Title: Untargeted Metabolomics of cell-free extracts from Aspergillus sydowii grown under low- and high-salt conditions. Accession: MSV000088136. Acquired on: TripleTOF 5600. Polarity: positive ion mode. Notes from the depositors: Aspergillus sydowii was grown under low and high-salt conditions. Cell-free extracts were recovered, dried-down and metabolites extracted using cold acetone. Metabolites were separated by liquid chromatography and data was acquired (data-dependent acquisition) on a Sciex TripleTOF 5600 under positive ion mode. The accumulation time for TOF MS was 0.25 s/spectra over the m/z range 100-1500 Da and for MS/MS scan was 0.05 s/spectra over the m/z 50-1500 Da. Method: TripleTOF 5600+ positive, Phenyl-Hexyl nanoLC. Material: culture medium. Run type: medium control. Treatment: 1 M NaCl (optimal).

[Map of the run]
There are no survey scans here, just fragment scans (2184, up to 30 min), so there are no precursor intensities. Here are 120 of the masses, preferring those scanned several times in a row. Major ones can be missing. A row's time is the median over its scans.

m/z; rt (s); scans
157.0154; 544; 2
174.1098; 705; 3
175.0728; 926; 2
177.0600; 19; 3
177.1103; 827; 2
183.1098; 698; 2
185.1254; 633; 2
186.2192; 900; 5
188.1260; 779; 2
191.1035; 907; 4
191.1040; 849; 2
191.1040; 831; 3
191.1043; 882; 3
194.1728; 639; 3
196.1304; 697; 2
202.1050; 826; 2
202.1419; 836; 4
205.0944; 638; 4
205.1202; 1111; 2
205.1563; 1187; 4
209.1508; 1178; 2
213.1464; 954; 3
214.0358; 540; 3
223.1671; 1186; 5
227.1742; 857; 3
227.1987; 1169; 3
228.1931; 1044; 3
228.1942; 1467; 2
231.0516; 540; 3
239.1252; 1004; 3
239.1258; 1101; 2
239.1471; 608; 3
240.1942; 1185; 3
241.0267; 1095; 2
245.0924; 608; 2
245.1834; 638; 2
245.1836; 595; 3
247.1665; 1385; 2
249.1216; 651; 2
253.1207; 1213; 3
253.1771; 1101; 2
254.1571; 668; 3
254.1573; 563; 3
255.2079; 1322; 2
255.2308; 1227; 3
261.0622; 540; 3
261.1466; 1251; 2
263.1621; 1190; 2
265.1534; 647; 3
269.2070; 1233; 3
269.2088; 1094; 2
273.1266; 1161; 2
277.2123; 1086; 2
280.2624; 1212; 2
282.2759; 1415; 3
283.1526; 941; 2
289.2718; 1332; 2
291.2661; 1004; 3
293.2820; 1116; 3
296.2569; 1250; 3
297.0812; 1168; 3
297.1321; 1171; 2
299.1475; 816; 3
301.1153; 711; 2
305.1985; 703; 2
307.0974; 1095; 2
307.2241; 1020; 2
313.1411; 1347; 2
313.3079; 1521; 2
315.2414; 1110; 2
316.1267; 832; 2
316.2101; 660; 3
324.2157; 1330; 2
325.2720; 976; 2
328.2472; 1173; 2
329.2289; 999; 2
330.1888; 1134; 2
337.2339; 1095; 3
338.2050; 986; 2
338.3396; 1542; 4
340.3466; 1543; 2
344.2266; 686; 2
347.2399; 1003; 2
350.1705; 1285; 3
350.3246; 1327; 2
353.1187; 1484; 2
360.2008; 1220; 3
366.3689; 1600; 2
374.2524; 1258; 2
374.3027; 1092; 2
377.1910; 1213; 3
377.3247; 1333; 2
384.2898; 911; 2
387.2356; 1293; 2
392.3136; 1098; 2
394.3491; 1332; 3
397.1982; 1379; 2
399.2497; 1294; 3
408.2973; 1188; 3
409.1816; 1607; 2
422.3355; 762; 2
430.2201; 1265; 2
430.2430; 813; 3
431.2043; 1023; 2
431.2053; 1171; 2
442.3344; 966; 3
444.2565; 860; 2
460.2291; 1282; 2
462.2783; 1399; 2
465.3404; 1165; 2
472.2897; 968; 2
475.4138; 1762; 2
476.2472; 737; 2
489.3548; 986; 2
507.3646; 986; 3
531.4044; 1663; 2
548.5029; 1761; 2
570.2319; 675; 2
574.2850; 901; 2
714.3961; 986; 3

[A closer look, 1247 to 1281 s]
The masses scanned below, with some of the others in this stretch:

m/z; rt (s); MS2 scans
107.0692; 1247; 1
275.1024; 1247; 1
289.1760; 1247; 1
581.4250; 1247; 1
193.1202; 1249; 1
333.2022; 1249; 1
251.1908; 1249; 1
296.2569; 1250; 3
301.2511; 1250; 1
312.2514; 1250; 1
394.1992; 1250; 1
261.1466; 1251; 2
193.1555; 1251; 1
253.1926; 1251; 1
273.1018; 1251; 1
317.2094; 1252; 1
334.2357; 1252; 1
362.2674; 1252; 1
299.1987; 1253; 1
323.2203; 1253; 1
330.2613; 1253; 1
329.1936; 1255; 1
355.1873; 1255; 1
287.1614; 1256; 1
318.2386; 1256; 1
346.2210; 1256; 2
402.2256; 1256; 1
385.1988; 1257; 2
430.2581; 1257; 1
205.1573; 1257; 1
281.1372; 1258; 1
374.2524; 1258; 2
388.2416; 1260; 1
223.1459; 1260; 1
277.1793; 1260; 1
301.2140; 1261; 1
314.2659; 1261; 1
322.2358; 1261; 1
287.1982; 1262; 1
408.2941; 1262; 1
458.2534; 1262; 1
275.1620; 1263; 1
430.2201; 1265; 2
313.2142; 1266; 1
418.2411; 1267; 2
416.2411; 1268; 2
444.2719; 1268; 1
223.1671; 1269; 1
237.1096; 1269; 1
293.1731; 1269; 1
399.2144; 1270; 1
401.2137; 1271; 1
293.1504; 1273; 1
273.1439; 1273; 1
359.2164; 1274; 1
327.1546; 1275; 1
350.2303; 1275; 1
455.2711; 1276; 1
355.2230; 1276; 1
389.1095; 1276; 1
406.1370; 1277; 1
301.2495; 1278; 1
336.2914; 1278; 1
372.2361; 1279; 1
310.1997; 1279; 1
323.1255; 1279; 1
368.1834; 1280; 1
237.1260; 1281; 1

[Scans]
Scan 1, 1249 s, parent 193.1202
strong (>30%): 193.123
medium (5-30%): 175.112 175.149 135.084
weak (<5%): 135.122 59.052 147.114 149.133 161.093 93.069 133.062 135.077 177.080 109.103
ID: Tentative composition C12H17O2+.

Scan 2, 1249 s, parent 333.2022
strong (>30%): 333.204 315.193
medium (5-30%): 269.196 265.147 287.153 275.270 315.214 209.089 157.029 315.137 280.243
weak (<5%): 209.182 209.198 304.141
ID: Tentative composition C20H29O4+.

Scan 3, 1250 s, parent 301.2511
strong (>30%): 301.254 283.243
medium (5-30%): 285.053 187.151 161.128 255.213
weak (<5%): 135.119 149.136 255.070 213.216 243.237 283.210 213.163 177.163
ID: The ion is C21H33O+. Estimated probability 0.97.
Ranked candidates: 3alpha-hydroxy-5alpha-pregnan-20-one, CC(=O)C1CCC2C3CCC4CC(O)CCC4(C)C3CCC12C as [M+H-H2O]+ (24%) | 5alpha-Pregn-2-en-20-one, CC(=O)C1CCC2C3CCC4CC=CCC4(C)C3CCC12C as [M+H]+ (22%) | CC1(C)CCCC2(C)C1=CCC1C3CCC(=O)C3(C)CCC12 as [M+H]+ (7%) | none of these (47%)
Peak assignments: m/z 177.163 C13H21+ | m/z 187.151 C14H19+ | m/z 213.163 C16H21+ loss of C5H12O | m/z 255.213 C19H27+ loss of C2H6O | m/z 283.243 C21H31+ loss of H2O | m/z 301.254 precursor

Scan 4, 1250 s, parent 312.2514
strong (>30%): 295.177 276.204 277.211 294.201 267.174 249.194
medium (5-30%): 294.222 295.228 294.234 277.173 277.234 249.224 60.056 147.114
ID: Tentative composition C18H34NO3+. Another ion of the same compound would help confirm this.

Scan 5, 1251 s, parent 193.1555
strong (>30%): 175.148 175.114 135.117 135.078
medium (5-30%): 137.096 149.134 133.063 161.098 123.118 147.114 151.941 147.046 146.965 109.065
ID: Tentative composition C13H21O+. This scan alone may not settle the call.

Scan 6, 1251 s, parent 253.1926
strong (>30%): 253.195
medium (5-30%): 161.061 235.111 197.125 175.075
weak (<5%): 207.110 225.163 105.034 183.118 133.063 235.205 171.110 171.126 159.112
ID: Tentative composition C19H25+. Another ion of the same compound would help confirm this.

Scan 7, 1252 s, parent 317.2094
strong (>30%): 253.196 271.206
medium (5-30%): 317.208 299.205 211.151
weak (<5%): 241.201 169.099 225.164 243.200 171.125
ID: The ion is C20H29O3+. Estimated probability 0.99.
Peak assignments: m/z 211.151 C16H19+ | m/z 253.196 C19H25+ loss of CH2O2 + H2O | m/z 271.206 C19H27O+ loss of CH2O2 | m/z 299.205 C20H27O2+ loss of H2O

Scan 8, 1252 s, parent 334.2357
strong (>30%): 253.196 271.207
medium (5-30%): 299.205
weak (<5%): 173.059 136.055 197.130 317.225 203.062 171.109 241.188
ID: Likely formula C20H28O3 ([M+NH4]+, ion C20H32NO3+). Estimated probability 0.85.
Peak assignments: m/z 173.059 C11H9O2+ | m/z 253.196 C19H25+ | m/z 271.207 C19H27O+ loss of CH5NO2

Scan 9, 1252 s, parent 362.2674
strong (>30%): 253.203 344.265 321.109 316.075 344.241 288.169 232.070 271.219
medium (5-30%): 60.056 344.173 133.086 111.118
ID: Tentative composition C22H36NO3+. Another ion of the same compound would help confirm this.

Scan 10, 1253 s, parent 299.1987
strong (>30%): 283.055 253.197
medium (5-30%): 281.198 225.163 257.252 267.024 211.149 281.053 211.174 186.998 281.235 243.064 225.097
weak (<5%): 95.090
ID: Appears at about the same time as scan 8, and together they fit one molecule, C20H28O3, as [M+NH4]+ there and [M+H-H2O]+ here. The ion is then C20H27O2+.

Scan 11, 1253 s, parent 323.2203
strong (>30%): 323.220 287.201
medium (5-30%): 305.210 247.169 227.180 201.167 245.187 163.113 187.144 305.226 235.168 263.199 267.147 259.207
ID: Likely formula C19H30O4 ([M+H]+, ion C19H31O4+). Estimated probability 0.72.
Ranked candidates for C19H30O4 [M+H]+: monacolin L acid, CC1C=C2C=CC(C)C(CCC(O)CC(O)CC(=O)O)C2CC1 (20%) | 17-hydroxy-1-oxo-2,3-seco-androstan-3-oic acid, CC(=O)C1(C)C(CC(=O)O)CCC2C3CCC(O)C3(C)CCC21 (5%) | none of these (75%)
Peak assignments: m/z 163.113 C11H15O+ | m/z 227.180 C17H23+ | m/z 235.168 C15H23O2+ loss of C4H8O2 | m/z 247.169 C16H23O2+ loss of C3H8O2 | m/z 259.207 C18H27O+ loss of CH2O2 + H2O | m/z 263.199 C17H27O2+ loss of C2H4O2 | m/z 287.201 C19H27O2+ loss of 2 H2O | m/z 305.210 C19H29O3+ loss of H2O | m/z 323.220 precursor

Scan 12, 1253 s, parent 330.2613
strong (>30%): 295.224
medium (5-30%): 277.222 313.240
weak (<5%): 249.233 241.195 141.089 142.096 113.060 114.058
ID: Tentative composition C18H36NO4+. This spectrum alone may not be enough to confirm it.

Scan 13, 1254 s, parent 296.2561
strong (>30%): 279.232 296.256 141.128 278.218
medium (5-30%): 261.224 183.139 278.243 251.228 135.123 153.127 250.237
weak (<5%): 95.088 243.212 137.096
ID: Tentative composition C18H34NO2+. Estimated probability 0.89.
Peak assignments: m/z 137.096 C9H13O+ | m/z 141.128 C9H17O+ | m/z 153.127 C10H17O+ | m/z 183.139 C11H19O2+ | m/z 243.212 C18H27+ loss of 2 H2O + NH3 | m/z 261.224 C18H29O+ loss of H2O + NH3 | m/z 279.232 C18H31O2+ loss of NH3 | m/z 296.256 precursor

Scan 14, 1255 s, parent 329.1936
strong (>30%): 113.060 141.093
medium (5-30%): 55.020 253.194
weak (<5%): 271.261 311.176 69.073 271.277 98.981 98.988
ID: Tentative composition C17H29O6+. Another ion of the same compound would help confirm this. Estimated probability 0.72.
Peak assignments: m/z 113.060 C6H9O2+ | m/z 141.093 C8H13O2+

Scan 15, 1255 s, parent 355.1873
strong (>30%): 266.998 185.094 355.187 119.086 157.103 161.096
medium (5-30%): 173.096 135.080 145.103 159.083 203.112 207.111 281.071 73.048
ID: Likely formula C22H26O4 ([M+H]+, ion C22H27O4+).

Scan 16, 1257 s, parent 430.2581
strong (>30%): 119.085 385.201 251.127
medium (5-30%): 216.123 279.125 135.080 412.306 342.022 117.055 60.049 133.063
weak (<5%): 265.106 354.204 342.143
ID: Tentative composition C18H41NO8P+. Another ion of the same compound would help confirm this. Estimated probability 0.67.
Peak assignments: m/z 117.055 C5H9O3+ | m/z 119.085 C9H11+ | m/z 135.080 C9H11O+ | m/z 216.123 C10H18NO4+ | m/z 354.204 C15H33NO6P+ loss of C3H8O2 | m/z 385.201 C16H34O8P+ loss of C2H7N

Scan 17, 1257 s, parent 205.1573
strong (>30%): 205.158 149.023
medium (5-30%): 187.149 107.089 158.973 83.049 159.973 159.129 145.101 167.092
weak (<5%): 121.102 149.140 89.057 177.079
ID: Tentative composition C14H21O+.

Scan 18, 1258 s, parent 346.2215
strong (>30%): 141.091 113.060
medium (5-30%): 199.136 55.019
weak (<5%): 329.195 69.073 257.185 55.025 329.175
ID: Likely formula C17H28O6 ([M+NH4]+, ion C17H32NO6+). Estimated probability 0.98.
Peak assignments: m/z 55.019 C3H3O+ | m/z 113.060 C6H9O2+ | m/z 141.091 C8H13O2+ | m/z 329.195 C17H29O6+ loss of NH3

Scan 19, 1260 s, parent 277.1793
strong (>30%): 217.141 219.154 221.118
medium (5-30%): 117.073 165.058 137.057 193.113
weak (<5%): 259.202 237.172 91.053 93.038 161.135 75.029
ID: Tentative composition C17H25O3+. Another ion of the same compound would help confirm this.

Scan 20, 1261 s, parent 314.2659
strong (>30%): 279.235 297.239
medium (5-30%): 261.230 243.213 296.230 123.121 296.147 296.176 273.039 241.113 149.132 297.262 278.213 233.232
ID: Likely formula C18H35NO3 ([M+H]+, ion C18H36NO3+). Estimated probability 0.79.
Ranked candidates for C18H32O3 [M+NH4]+: 3-oxo-2-pentyl-cyclopentaneoctanoic acid, CCCCCC1C(=O)CCC1CCCCCCCC(=O)O (14%) | Rhizobialide, CCCCCCC(=O)CCCCCCCC1CCC(=O)O1 (12%) | none of these (74%)
Peak assignments: m/z 149.132 C11H17+ | m/z 243.213 C18H27+ | m/z 279.235 C18H31O2+ loss of H2O + NH3

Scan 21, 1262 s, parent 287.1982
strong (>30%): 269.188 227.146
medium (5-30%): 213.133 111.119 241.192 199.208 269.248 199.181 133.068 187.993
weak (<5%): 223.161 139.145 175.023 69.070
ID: Tentative composition C19H27O2+.

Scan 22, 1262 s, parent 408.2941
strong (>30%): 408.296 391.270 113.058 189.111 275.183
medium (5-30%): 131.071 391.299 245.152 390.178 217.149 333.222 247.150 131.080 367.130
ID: Losses from the precursor: NH3 to 391.270.

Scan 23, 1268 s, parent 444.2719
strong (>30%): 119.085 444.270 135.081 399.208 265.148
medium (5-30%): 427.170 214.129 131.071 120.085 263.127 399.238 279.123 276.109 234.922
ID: Candidate ion formulas, none certain: C26H38NO5+ 0.49.

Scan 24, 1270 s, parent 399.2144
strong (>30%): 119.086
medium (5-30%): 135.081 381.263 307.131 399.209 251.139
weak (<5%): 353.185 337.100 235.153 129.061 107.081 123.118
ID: The ion is C24H31O5+. Another ion of the same compound would help confirm this. Estimated probability 0.92.
Peak assignments: m/z 119.086 C9H11+ | m/z 135.081 C9H11O+

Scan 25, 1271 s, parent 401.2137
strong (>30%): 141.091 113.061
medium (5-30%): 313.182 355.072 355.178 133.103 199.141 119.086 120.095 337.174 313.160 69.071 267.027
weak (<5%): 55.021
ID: Tentative composition C20H33O8+. Estimated probability 0.85.
Peak assignments: m/z 69.071 C5H9+ | m/z 113.061 C6H9O2+ | m/z 119.086 C9H11+ | m/z 133.103 C10H13+ | m/z 141.091 C8H13O2+ | m/z 355.178 C18H27O7+ loss of C2H6O

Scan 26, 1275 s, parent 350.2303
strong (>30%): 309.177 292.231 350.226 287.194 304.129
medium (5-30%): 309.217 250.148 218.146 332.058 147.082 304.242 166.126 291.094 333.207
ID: Losses from the precursor: NH3 to 333.207.

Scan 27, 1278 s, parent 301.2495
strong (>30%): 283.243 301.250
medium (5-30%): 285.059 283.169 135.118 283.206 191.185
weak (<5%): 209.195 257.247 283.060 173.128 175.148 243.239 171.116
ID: Losses from the precursor: H2O to 283.243. Small ions: 135.118 C10H15+. Candidate ion formulas, none certain: C21H33O+ 0.37.

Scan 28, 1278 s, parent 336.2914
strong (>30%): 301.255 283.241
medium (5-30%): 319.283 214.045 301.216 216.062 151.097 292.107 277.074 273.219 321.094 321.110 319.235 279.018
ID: Candidate ion formulas, none certain: C21H38NO2+ 0.11.

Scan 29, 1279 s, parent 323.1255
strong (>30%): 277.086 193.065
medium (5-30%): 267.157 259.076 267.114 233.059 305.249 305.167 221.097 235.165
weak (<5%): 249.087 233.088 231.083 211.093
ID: Losses from the precursor: C2H6O to 277.086. Candidate ion formulas, none certain: C12H23N2O6S+ 0.10.

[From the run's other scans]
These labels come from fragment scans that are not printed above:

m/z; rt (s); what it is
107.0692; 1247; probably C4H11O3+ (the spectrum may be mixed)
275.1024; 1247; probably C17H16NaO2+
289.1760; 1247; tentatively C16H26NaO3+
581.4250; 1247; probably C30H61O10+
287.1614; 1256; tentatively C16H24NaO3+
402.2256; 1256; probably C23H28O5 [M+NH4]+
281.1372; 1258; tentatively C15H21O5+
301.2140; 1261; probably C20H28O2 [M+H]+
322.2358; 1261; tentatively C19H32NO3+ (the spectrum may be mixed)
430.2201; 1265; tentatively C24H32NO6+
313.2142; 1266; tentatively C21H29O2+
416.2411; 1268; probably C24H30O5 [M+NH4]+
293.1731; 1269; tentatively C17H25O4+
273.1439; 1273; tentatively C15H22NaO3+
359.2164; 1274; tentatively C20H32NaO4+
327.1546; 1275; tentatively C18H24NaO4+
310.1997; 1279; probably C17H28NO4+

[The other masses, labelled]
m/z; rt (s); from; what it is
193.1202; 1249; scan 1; tentatively C12H17O2+
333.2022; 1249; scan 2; tentatively C20H29O4+
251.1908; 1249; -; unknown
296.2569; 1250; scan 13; tentatively C18H34NO2+
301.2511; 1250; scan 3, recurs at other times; C21H33O+ (perhaps background, or a peak's tail)
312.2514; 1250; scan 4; tentatively C18H34NO3+
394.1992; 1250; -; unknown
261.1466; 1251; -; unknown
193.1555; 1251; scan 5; tentatively C13H21O+
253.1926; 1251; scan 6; tentatively C19H25+
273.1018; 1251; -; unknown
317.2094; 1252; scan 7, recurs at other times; C20H29O3+ (perhaps background, or a peak's tail)
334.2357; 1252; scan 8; probably C20H28O3 [M+NH4]+
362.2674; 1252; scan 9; tentatively C22H36NO3+
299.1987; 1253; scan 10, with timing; probably [M+H-H2O]+ of the molecule that gives 334.2357 (C20H28O3)
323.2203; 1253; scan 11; probably C19H30O4 [M+H]+
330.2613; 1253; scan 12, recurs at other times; tentatively C18H36NO4+ (perhaps background, or a peak's tail)
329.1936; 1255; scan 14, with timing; probably [M+H]+ of the molecule that gives 346.2210 (C17H28O6)
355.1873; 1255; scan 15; probably C22H26O4 [M+H]+
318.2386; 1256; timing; probably [M+NH4]+ of the molecule that gives 301.2140 (C20H28O2)
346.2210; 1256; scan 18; probably C17H28O6 [M+NH4]+
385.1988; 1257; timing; probably [M+H]+ of the molecule that gives 402.2256 (C23H28O5)
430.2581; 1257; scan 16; tentatively C18H41NO8P+
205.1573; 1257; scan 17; tentatively C14H21O+
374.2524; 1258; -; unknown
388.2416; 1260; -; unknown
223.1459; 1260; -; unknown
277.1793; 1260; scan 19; tentatively C17H25O3+
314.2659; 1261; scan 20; probably C18H35NO3 [M+H]+
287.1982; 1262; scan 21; tentatively C19H27O2+
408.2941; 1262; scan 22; unknown
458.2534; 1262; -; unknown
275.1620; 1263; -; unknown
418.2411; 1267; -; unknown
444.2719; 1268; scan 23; unknown
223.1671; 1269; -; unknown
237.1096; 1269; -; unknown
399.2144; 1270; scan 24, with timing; probably [M+H]+ of the molecule that gives 416.2411 (C24H30O5)
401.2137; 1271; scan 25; tentatively C20H33O8+
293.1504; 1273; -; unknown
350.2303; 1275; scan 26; unknown
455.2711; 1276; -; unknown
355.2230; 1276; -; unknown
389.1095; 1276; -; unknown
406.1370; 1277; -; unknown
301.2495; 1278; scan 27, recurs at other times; unknown (perhaps background, or a peak's tail)
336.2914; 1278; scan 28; unknown
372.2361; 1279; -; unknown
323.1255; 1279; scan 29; unknown
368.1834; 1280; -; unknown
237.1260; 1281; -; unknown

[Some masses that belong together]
- At 1252 s, 2 masses probably come from one molecule, C20H28O3: 334.2357 [M+NH4]+ and 299.1987 [M+H-H2O]+.
- At 1256 s, 2 masses probably come from one molecule, C17H28O6: 346.2210 [M+NH4]+ and 329.1936 [M+H]+.
- At 1256 s, 2 masses probably come from one molecule, C23H28O5: 402.2256 [M+NH4]+ and 385.1988 [M+H]+.
- At 1261 s, 2 masses probably come from one molecule, C20H28O2: 301.2140 [M+H]+ and 318.2386 [M+NH4]+.
- At 1268 s, 2 masses probably come from one molecule, C24H30O5: 416.2411 [M+NH4]+ and 399.2144 [M+H]+.